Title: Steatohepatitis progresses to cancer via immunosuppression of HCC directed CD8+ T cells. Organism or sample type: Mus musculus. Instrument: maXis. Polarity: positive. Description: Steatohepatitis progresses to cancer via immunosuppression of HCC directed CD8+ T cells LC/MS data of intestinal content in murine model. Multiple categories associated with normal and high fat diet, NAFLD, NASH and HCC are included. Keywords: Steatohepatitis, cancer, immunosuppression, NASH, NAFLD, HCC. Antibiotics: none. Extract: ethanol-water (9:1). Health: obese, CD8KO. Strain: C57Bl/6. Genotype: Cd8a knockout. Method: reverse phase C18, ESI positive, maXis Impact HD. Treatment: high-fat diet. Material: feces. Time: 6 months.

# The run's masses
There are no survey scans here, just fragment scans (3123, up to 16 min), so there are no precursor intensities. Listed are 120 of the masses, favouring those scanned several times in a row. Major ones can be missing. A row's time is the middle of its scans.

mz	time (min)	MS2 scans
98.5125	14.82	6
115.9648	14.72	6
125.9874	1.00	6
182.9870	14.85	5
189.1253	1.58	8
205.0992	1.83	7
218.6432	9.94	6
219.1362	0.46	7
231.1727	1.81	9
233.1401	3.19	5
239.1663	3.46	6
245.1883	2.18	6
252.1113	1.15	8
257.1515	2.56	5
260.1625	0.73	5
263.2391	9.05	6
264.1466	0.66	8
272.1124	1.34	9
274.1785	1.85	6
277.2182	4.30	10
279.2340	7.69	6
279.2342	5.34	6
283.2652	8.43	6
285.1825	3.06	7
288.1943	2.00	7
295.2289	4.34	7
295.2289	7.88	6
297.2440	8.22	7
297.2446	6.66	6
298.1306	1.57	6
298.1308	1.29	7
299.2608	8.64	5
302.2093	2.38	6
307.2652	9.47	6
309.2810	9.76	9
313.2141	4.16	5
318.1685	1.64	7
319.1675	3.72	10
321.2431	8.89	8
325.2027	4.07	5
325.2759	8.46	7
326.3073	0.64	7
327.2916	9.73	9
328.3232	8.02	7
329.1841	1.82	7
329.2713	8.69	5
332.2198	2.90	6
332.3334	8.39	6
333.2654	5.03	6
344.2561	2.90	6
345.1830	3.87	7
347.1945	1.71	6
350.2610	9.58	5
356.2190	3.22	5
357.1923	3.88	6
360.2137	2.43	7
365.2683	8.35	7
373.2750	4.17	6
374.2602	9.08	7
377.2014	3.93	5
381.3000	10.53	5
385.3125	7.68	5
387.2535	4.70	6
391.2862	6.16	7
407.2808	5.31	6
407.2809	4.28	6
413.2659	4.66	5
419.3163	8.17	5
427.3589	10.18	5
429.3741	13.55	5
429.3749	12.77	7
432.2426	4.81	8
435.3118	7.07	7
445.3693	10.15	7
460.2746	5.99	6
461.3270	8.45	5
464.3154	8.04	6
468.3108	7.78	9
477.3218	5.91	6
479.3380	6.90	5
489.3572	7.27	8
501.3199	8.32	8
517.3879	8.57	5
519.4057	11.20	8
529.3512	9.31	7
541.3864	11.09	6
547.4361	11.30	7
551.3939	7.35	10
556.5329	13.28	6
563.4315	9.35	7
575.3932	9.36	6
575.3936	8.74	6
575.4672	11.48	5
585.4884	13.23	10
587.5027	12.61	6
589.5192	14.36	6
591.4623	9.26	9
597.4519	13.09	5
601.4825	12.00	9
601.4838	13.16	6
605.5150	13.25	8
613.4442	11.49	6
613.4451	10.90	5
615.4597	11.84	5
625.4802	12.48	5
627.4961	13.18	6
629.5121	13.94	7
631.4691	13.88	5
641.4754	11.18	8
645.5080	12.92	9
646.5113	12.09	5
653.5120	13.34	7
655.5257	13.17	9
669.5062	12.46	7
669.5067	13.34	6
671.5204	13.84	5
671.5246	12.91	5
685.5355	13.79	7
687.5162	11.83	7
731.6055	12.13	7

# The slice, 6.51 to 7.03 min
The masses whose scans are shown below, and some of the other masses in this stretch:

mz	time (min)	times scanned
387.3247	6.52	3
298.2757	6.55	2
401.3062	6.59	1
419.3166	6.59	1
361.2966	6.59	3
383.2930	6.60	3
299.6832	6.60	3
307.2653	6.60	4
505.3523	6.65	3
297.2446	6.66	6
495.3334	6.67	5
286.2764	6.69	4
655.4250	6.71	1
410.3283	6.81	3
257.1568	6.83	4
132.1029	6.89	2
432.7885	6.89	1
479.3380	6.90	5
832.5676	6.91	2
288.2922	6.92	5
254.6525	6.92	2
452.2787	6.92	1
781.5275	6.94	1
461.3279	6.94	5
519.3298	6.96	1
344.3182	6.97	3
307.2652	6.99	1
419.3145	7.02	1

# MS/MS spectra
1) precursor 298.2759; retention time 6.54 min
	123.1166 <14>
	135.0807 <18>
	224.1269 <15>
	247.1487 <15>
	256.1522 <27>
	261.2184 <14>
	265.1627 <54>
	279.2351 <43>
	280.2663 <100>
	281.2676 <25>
Ion formula C18H36NO2+; adduct and structure open. Some main peaks are unassigned, so the spectrum may be mixed.

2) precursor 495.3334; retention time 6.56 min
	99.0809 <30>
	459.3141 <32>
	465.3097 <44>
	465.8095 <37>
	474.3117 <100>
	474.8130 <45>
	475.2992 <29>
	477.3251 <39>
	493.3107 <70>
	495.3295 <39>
Tentative composition C28H47O7+. This scan alone may not settle the call. Some main peaks are unassigned, so the spectrum may be mixed.

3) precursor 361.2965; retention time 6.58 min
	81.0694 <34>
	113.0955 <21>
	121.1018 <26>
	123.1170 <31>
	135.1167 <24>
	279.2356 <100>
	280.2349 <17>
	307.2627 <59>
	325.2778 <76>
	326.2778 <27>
Likely formula C20H40O5 ([M+H]+, ion C20H41O5+). Class: Fatty Acyls.
Peak formulas, by exact mass:
- 325.2778: C20H37O3+ (loss of 2 H2O)
- 307.2627: C20H35O2+ (loss of 3 H2O)
- 279.2356: C18H31O2+
- 135.1167: C10H15+
- 123.1170: C9H15+
- 121.1018: C9H13+
- 113.0955: C7H13O+
- 81.0694: C6H9+

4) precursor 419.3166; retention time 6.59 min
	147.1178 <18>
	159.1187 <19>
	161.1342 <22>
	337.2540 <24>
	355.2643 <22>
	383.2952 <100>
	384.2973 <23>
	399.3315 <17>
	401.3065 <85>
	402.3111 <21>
Level 3: related to the [M+H]+ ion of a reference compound, COC(=O)CCC(C)C1CCC2C3CC(=O)C4CC(O)CCC4(C)C3CCC12C, with +CH2 (+14.0157 Da). Formula C26H42O4, [M+H]+. The scaffold is a hypothesis.
Peak formulas, by exact mass:
- 401.3065: C26H41O3+ (loss of H2O)
- 383.2952: C26H39O2+ (loss of 2 H2O)
- 355.2643: C24H35O2+
- 337.2540: C24H33O+
- 161.1342: C12H17+
- 159.1187: C12H15+
- 147.1178: C11H15+

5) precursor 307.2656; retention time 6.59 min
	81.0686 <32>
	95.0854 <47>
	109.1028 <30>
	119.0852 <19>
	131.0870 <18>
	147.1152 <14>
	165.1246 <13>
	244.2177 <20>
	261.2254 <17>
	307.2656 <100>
Ion formula C20H35O2+; adduct and structure open.

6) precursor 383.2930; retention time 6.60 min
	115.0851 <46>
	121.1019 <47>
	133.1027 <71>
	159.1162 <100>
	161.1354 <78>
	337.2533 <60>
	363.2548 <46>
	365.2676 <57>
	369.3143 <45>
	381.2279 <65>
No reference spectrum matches. No confident formula. Neutral losses: C2H6O to 337.2533. By mass alone: 133.1027 C10H13+, 121.1019 C9H13+.

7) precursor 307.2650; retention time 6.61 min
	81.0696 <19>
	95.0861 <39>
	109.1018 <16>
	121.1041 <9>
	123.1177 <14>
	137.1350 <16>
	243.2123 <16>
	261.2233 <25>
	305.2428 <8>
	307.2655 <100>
Probably FA 18:3 ethyl ester, C20H34O2, as [M+H]+.
Peak formulas, by exact mass:
- 307.2655: C20H35O2+ (precursor)
- 261.2233: C18H29O+ (loss of C2H6O)
- 243.2123: C18H27+
- 123.1177: C9H15+
- 109.1018: C8H13+
- 95.0861: C7H11+
- 81.0696: C6H9+

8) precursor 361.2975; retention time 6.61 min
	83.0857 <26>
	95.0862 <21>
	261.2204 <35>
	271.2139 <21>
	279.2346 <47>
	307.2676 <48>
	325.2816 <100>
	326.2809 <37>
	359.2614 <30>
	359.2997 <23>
Tentative composition C20H41O5+. This scan alone may not settle the call.

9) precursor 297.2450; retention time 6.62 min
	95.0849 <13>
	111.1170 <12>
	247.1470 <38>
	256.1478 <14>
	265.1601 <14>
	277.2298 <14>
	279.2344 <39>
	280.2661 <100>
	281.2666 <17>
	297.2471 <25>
Ion formula C18H33O3+; adduct and structure open. This scan alone may not settle the call. Some main peaks are unassigned, so the spectrum may be mixed.

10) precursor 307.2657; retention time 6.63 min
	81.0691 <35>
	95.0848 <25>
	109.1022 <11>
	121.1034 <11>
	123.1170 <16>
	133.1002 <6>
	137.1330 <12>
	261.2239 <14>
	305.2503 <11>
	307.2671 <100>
Probably FA 18:3 ethyl ester, C20H34O2, as [M+H]+.
Peak formulas, by exact mass:
- 307.2671: C20H35O2+ (precursor)
- 261.2239: C18H29O+ (loss of C2H6O)
- 137.1330: C10H17+
- 123.1170: C9H15+
- 121.1034: C9H13+
- 109.1022: C8H13+
- 95.0848: C7H11+
- 81.0691: C6H9+

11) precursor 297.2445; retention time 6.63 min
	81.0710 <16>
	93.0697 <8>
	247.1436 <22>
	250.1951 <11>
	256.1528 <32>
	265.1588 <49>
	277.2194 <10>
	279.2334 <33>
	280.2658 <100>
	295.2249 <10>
Tentative composition C18H33O3+. Some main peaks are unassigned, so the spectrum may be mixed.

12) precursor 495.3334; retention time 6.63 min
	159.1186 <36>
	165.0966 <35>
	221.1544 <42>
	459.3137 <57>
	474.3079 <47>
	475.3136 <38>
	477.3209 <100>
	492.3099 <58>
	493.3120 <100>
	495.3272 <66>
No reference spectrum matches. No confident formula. Neutral losses: H2O to 477.3209, 2 H2O to 459.3137. By mass alone: 159.1186 C12H15+.

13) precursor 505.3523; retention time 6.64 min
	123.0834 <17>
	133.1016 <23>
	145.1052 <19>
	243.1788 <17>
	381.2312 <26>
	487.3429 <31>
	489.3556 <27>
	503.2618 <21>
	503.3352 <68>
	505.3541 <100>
Tentative composition C30H49O6+.

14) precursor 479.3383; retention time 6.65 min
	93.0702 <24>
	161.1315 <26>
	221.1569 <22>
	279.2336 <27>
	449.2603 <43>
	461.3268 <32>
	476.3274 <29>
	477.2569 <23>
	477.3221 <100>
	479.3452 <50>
Tentative composition C28H47O6+.

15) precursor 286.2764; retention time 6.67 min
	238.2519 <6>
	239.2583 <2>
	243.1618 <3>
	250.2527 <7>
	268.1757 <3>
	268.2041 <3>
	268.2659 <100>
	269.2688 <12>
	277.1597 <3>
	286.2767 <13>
Ion formula C17H36NO2+; adduct and structure open. This scan alone may not settle the call.
Peak formulas, by exact mass:
- 286.2767: C17H36NO2+ (precursor)
- 268.2659: C17H34NO+ (loss of H2O)
- 250.2527: C17H32N+ (loss of 2 H2O)
- 238.2519: C16H32N+ (loss of CH4O2)

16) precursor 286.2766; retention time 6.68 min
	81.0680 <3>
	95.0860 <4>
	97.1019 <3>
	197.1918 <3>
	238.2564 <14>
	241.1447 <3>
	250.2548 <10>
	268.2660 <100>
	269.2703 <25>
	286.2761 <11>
Tentatively 1-aminoheptadec-3-ene-1,2-diol, CCCCCCCCCCCCCC=CC(O)C(N)O or a related isomer (C17H35NO2, [M+H]+).
Peak formulas, by exact mass:
- 286.2761: C17H36NO2+ (precursor)
- 268.2660: C17H34NO+ (loss of H2O)
- 250.2548: C17H32N+ (loss of 2 H2O)
- 238.2564: C16H32N+ (loss of CH4O2)
- 95.0860: C7H11+

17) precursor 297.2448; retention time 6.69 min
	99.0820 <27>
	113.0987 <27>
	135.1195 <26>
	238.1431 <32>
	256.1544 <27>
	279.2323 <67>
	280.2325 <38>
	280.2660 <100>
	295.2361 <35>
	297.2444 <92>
Tentative composition C18H33O3+. This scan alone may not settle the call. Some main peaks are unassigned, so the spectrum may be mixed.

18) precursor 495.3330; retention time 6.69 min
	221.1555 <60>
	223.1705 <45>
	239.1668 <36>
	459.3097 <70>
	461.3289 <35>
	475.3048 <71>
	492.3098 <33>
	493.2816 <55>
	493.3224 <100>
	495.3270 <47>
Tentative composition C28H47O7+.

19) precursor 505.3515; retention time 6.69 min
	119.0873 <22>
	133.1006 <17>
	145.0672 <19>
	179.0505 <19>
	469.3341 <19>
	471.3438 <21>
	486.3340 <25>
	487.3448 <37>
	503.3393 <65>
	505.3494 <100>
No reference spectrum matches. Ranked ion formulas (unconfirmed): C25H49N2O8+ 0.46. Neutral losses: H2O to 487.3448, 2 H2O to 469.3341.

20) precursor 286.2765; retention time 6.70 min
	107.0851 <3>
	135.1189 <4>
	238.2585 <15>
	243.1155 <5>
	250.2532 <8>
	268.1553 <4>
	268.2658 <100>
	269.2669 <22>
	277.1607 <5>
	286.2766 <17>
Likely formula C17H35NO2 ([M+H]+, ion C17H36NO2+). This scan alone may not settle the call.
Peak formulas, by exact mass:
- 286.2766: C17H36NO2+ (precursor)
- 268.2658: C17H34NO+ (loss of H2O)
- 250.2532: C17H32N+ (loss of 2 H2O)

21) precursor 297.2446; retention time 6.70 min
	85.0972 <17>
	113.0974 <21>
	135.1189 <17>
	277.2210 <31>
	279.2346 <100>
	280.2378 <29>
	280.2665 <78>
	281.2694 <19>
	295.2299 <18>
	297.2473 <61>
Tentative composition C18H33O3+. Some main peaks are unassigned, so the spectrum may be mixed.

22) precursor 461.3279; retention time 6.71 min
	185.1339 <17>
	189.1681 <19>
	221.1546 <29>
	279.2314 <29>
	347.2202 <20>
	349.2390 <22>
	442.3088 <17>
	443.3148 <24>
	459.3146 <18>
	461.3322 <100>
Tentative composition C28H45O5+.

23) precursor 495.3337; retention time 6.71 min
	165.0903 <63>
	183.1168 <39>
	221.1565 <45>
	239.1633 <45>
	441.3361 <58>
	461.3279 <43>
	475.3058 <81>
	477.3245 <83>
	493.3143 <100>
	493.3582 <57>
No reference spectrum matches. No confident formula. Neutral losses: H2O to 477.3245.

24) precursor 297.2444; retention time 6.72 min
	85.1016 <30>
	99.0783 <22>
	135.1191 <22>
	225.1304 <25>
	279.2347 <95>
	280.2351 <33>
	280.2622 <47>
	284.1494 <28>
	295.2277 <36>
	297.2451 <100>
Tentative composition C18H33O3+. Some main peaks are unassigned, so the spectrum may be mixed.

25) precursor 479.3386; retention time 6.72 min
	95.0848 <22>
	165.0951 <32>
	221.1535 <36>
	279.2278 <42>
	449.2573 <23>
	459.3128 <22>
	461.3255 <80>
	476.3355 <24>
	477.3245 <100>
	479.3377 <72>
Tentative composition C28H47O6+.

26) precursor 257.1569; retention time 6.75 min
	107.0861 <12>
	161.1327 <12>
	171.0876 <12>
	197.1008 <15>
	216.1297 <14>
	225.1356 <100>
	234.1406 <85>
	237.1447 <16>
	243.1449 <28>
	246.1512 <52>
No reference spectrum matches. No confident formula.

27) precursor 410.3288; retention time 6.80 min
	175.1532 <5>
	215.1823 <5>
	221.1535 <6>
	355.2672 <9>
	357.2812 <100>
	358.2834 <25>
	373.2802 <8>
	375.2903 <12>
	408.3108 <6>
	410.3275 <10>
[M+NH4]+ of C24H40O4; probably ChenoDeoxyCholic acid, CC(CCC(=O)O)C1CCC2C3C(O)CC4CC(O)CCC4(C)C3CCC12C or a near isomer. Class: Steroids and steroid derivatives.
Peak formulas, by exact mass:
- 410.3275: C24H44NO4+ (precursor)
- 375.2903: C24H39O3+ (loss of H2O + NH3)
- 357.2812: C24H37O2+ (loss of 2 H2O + NH3)
- 221.1535: C14H21O2+
- 215.1823: C16H23+

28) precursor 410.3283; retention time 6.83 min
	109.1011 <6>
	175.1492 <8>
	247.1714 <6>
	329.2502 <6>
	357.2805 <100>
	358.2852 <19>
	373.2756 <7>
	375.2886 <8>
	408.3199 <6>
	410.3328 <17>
[M+NH4]+ of C24H40O4; probably ChenoDeoxyCholic acid, CC(CCC(=O)O)C1CCC2C3C(O)CC4CC(O)CCC4(C)C3CCC12C or a near isomer. Class: Steroids and steroid derivatives.
Peak formulas, by exact mass:
- 410.3328: C24H44NO4+ (precursor)
- 375.2886: C24H39O3+ (loss of H2O + NH3)
- 357.2805: C24H37O2+ (loss of 2 H2O + NH3)
- 329.2502: C22H33O2+
- 175.1492: C13H19+
- 109.1011: C8H13+

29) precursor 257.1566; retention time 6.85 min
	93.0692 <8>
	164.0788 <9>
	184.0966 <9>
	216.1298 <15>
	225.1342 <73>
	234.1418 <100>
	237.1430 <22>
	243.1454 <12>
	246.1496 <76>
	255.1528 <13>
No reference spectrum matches. No confident formula.

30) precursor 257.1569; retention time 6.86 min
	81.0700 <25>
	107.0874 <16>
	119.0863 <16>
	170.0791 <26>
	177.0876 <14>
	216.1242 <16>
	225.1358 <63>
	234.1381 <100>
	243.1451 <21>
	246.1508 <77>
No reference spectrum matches. No confident formula. By mass alone: 119.0863 C9H11+, 107.0874 C8H11+.

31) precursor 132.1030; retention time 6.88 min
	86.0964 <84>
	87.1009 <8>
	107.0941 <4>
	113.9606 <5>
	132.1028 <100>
Tentatively Leucine, CC(C)CC(N)C(=O)O or a related isomer (C6H13NO2, [M+H]+). Class: Carboxylic acids and derivatives.
Peak formulas, by exact mass:
- 132.1028: C6H14NO2+ (precursor)
- 86.0964: C5H12N+ (loss of CH2O2)

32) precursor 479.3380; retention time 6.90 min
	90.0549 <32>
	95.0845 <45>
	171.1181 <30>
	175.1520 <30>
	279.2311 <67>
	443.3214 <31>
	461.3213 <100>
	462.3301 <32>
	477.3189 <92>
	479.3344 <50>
Tentative composition C28H47O6+. This scan alone may not settle the call.

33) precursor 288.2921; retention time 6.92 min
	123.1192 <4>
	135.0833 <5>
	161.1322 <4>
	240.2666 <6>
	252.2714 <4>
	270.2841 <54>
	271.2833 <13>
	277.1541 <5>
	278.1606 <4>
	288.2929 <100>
Ion formula C17H38NO2+; adduct and structure open. This scan alone may not settle the call.

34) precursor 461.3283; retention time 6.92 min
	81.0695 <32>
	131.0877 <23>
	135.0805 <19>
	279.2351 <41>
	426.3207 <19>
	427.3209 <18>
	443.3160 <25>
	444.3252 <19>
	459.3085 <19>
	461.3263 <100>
Tentative composition C28H45O5+.
Peak formulas, by exact mass:
- 461.3263: C28H45O5+ (precursor)
- 443.3160: C28H43O4+ (loss of H2O)
- 279.2351: C18H31O2+
- 135.0805: C9H11O+
- 131.0877: C10H11+
- 81.0695: C6H9+

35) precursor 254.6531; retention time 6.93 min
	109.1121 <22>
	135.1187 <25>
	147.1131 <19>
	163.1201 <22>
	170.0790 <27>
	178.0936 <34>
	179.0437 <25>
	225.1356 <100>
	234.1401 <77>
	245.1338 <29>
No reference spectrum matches. No confident formula.

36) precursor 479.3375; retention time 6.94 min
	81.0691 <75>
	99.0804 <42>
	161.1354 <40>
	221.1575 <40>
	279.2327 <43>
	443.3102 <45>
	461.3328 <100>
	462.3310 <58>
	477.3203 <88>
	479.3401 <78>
Tentative composition C28H47O6+.

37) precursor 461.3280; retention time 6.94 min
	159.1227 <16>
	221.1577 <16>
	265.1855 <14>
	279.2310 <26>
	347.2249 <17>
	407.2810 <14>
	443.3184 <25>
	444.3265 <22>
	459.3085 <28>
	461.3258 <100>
Tentative composition C28H45O5+.

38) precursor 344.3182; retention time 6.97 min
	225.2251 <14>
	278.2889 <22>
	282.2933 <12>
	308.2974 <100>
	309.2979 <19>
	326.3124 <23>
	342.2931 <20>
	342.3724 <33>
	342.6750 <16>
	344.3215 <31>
Ion formula C20H42NO3+; adduct and structure open. Some main peaks are unassigned, so the spectrum may be mixed.

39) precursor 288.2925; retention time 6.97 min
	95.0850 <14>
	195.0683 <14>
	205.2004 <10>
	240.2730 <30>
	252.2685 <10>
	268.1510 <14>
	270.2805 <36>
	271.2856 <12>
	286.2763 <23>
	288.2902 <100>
Ion formula C17H38NO2+; adduct and structure open. This scan alone may not settle the call.

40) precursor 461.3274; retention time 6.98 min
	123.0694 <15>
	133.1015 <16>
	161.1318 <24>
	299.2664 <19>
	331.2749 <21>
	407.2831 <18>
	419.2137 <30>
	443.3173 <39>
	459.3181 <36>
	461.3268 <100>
Tentative composition C28H45O5+.

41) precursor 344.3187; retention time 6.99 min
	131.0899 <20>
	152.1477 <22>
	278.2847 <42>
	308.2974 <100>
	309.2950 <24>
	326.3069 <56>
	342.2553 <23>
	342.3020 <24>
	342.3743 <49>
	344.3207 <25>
Tentative composition C20H42NO3+. Some main peaks are unassigned, so the spectrum may be mixed.

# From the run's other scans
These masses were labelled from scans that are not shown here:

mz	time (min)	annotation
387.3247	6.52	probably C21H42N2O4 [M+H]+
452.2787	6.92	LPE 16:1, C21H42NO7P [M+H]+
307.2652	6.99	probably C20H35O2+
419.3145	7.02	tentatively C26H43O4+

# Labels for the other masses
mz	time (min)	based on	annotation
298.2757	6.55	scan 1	probably C18H36NO2+ (the spectrum may be mixed)
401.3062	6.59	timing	probably [M+H-H2O]+ of the molecule that gives 419.3166 (C26H42O4)
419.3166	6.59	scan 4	probably C26H42O4 [M+H]+
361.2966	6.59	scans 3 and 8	probably C20H40O5 [M+H]+
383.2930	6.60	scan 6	unassigned
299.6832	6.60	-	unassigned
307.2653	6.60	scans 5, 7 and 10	likely FA 18:3 ethyl ester, C20H34O2 [M+H]+
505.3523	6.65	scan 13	tentatively C30H49O6+
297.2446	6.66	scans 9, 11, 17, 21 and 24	probably C18H33O3+ (the spectrum may be mixed)
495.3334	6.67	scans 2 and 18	tentatively C28H47O7+ (the spectrum may be mixed)
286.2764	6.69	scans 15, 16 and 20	tentatively 1-aminoheptadec-3-ene-1,2-diol or an isomer, C17H35NO2 [M+H]+
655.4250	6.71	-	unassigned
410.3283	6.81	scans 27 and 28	likely ChenoDeoxyCholic acid or an isomer, C24H40O4 [M+NH4]+
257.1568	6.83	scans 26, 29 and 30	unassigned
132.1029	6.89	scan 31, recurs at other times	tentatively Leucine or an isomer, C6H13NO2 [M+H]+ (perhaps background, or a peak's tail)
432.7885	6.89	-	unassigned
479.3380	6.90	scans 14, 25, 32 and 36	tentatively C28H47O6+
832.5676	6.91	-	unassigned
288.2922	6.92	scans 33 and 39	probably C17H38NO2+
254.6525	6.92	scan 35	unassigned
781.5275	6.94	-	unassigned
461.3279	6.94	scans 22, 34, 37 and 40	tentatively C28H45O5+
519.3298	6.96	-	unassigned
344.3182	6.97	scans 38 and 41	probably C20H42NO3+ (the spectrum may be mixed)

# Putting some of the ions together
- At 6.59 min, 2 masses probably come from one molecule, C26H42O4: 419.3166 [M+H]+ and 401.3062 [M+H-H2O]+.